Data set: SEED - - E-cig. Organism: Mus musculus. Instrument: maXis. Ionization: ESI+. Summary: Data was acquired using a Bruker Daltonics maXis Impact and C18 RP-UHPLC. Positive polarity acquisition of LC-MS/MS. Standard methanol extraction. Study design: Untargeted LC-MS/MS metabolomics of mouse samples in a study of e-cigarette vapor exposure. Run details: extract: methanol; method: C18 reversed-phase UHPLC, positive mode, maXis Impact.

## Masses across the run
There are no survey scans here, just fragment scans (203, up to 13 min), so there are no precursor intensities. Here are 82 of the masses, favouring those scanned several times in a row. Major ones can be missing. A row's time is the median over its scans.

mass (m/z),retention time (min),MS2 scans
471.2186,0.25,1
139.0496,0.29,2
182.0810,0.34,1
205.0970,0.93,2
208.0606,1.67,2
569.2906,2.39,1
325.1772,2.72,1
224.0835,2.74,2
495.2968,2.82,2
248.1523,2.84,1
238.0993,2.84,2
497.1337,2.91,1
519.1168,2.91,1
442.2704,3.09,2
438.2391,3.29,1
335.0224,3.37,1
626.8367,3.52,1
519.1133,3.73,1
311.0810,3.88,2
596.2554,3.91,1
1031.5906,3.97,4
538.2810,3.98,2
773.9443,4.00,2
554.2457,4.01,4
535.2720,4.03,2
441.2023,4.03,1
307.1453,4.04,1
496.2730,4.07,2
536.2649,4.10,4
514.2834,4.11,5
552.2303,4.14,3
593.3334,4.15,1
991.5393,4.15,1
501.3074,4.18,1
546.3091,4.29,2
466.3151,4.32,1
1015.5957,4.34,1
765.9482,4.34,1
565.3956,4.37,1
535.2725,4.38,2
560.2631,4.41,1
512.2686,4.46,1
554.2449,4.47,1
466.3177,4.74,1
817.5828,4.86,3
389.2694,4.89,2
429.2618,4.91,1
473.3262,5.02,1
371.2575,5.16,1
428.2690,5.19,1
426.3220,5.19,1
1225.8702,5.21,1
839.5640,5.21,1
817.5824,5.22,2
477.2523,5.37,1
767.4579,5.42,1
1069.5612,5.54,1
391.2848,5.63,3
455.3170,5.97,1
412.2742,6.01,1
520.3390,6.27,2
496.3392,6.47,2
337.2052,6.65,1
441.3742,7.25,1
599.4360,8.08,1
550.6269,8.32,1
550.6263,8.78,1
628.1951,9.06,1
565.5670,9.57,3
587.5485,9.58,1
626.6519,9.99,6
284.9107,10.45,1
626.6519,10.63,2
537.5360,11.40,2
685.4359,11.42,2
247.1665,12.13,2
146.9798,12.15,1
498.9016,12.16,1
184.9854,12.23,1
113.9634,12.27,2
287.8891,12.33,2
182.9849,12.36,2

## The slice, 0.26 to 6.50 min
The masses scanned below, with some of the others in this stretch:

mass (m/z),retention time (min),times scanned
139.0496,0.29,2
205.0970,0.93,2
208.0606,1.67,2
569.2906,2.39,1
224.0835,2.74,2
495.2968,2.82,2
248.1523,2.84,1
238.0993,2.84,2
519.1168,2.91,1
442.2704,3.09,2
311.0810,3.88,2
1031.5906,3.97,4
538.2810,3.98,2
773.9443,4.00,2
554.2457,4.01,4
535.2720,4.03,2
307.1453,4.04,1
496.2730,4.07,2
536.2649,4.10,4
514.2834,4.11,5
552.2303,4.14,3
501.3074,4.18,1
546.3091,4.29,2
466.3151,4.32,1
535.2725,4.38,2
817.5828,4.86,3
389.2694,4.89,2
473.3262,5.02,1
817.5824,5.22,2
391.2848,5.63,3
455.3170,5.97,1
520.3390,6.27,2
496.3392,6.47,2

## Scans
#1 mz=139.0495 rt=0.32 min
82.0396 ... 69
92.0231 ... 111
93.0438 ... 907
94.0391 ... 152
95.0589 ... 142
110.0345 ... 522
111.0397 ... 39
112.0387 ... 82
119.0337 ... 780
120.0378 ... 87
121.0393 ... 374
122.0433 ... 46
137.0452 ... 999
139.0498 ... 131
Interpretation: [M+H]+ of C6H6N2O2, probably Urocanic acid, O=C(O)C=Cc1cnc[nH]1. Some main peaks are unassigned, so the spectrum may be mixed.

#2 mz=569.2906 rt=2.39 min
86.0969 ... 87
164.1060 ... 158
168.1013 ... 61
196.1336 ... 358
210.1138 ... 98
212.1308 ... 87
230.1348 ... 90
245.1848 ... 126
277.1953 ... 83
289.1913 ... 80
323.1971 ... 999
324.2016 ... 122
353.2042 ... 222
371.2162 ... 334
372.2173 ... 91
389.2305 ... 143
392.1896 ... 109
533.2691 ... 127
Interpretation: Neutral losses: 2 H2O to 533.2691, C12H20O10 to 245.1848. Low-mass fragments fit 86.0969 C5H12N+. Formula: undetermined. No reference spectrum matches.

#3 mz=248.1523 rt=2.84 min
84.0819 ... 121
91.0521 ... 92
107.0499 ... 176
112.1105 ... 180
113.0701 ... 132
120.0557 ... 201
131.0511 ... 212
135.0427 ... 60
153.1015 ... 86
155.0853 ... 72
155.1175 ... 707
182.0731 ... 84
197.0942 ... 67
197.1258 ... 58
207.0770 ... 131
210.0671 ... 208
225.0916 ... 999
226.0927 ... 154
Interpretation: Low-mass fragments fit 155.1175 C8H15N2O+, 113.0701 C5H9N2O+. Formula: undetermined. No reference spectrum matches.

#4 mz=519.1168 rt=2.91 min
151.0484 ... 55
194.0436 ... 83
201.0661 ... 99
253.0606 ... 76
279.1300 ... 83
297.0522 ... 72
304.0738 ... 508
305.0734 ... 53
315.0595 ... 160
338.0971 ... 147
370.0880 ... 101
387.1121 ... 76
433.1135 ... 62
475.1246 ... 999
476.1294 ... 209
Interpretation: Likely formula C20H24N4O9S ([M+Na]+, ion C20H24N4NaO9S+). This ion alone may not settle the call. Confidence 0.75.
Peak formulas, by exact mass: m/z 475.1246 C19H24N4NaO7S+ | m/z 433.1135 C17H22N4NaO6S+ | m/z 194.0436 C9H8NO4+ | m/z 151.0484 C5H8N2NaO2+

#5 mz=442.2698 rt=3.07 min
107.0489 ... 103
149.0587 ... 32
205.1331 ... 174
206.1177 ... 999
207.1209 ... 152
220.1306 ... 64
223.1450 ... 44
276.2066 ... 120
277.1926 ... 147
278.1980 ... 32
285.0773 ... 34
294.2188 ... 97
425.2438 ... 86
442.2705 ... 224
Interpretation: Likely formula C25H35N3O4 ([M+H]+, ion C25H36N3O4+). Confidence 0.88.
Ranked candidates for C25H35N3O4 [M+H]+: NCCCCN(CCCNC(=O)CCc1ccc(O)cc1)C(=O)CCc1ccc(O)cc1 (in silico), p=0.11 | O=C(CCc1ccc(O)cc1)NCCCCNCCCNC(=O)CCc1ccc(O)cc1 (in silico), p=0.05 | not listed, p=0.84
Peak formulas, by exact mass: m/z 442.2705 C25H36N3O4+ (precursor) | m/z 425.2438 C25H33N2O4+ | m/z 276.2066 C16H26N3O+ | m/z 206.1177 C12H16NO2+ | m/z 205.1331 C12H17N2O+ | m/z 107.0489 C7H7O+

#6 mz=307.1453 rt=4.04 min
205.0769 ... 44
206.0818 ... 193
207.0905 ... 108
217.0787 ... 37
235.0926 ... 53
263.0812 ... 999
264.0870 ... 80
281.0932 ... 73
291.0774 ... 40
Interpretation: Candidate ion formulas, none certain: C19H19N2O2+, score 0.10. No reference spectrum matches.

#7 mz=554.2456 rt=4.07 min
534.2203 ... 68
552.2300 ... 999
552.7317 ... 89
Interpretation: Candidate ion formulas, none certain: C23H40NO14+, score 0.29. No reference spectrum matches.

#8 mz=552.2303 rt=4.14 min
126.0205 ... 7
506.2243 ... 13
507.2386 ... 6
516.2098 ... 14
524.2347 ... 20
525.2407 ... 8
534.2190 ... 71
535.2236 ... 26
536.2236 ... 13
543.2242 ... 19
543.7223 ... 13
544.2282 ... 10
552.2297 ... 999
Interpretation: Neutral losses: H2O to 534.2190, CO to 524.2347, 2 H2O to 516.2098, CH2O2 to 506.2243. Candidate ion formulas, none certain: C23H38NO14+, score 0.56; C34H35NO4P+, score 0.23. Under C23H38NO14+: assigned product ions: 534.2190 C23H36NO13+, 524.2347 C22H38NO13+, 506.2243 C22H36NO12+. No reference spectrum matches.

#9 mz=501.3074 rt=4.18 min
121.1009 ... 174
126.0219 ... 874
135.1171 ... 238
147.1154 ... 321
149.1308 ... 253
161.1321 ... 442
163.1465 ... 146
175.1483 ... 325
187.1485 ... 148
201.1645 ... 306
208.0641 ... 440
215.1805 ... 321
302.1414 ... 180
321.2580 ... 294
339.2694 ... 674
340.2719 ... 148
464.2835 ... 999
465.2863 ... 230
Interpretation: Low-mass fragments fit 161.1321 C12H17+, 135.1171 C10H15+, 121.1009 C9H13+. Formula: undetermined. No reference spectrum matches.

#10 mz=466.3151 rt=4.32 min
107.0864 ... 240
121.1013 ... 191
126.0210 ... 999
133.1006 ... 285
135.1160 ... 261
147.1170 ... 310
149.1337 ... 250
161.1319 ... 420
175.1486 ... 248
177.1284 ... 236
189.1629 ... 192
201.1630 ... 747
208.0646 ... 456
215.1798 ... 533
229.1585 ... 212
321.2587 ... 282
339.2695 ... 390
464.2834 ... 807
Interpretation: Tentative composition C26H44NO6+. Confidence 0.65.
Peak formulas, by exact mass: m/z 229.1585 C16H21O+ | m/z 215.1798 C16H23+ | m/z 201.1630 C15H21+ | m/z 189.1629 C14H21+ | m/z 175.1486 C13H19+ | m/z 161.1319 C12H17+ | m/z 147.1170 C11H15+ | m/z 135.1160 C10H15+ | m/z 133.1006 C10H13+ | m/z 121.1013 C9H13+

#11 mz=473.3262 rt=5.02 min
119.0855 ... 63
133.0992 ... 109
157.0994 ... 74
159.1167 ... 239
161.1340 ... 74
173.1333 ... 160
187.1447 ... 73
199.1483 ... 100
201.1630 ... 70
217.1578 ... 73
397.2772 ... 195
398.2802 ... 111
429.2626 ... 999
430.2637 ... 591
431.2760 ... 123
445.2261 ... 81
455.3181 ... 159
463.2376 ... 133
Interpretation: Tentative composition C29H45O5+.

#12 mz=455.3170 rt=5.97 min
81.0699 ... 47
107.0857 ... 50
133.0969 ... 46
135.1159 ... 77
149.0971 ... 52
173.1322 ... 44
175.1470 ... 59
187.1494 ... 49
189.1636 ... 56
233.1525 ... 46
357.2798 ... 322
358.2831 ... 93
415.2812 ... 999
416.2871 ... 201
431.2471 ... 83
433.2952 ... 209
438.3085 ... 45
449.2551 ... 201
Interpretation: Low-mass fragments fit 135.1159 C10H15+, 107.0857 C8H11+. Formula: undetermined. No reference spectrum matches.

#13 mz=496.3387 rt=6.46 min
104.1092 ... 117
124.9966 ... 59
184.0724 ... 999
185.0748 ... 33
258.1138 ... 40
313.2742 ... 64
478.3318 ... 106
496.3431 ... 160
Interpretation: Tentative composition C24H51NO7P+. This ion alone may not settle the call. Confidence 0.86.
Peak formulas, by exact mass: m/z 496.3431 C24H51NO7P+ (precursor) | m/z 313.2742 C19H37O3+ | m/z 184.0724 C5H15NO4P+

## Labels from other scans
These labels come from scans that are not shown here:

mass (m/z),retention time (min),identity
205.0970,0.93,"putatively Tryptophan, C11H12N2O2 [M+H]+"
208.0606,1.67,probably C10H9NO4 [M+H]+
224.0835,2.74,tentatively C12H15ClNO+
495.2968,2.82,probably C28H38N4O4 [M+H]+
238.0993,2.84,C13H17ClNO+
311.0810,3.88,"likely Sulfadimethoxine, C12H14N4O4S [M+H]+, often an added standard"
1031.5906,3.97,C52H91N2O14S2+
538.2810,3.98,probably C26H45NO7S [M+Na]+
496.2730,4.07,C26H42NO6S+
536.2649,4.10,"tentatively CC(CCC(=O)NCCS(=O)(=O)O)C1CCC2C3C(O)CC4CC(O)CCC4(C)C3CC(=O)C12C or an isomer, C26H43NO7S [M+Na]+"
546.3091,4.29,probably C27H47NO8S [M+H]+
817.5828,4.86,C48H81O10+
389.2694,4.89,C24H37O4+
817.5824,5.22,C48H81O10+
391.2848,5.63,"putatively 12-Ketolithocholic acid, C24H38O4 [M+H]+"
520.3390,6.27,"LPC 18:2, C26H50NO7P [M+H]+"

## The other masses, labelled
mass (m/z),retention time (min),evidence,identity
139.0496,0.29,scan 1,"likely Urocanic acid, C6H6N2O2 [M+H]+ (the spectrum may be mixed)"
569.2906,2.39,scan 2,unassigned
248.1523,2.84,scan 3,unassigned
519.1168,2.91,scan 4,probably C20H24N4O9S [M+Na]+
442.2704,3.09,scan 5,probably C25H35N3O4 [M+H]+
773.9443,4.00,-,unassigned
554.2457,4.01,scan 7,unassigned
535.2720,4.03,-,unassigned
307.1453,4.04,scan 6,unassigned
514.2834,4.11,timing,probably [M+H]+ of the molecule that gives 536.2649 (C26H43NO7S)
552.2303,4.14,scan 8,unassigned
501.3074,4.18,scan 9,unassigned
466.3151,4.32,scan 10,tentatively C26H44NO6+
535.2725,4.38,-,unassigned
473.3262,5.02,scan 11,tentatively C29H45O5+
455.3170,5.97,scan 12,unassigned
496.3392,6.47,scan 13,tentatively C24H51NO7P+

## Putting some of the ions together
- At 4.10 min, 2 masses probably come from one molecule, tentatively CC(CCC(=O)NCCS(=O)(=O)O)C1CCC2C3C(O)CC4CC(O)CCC4(C)C3CC(=O)C12C or an isomer (C26H43NO7S): 536.2649 [M+Na]+ and 514.2834 [M+H]+.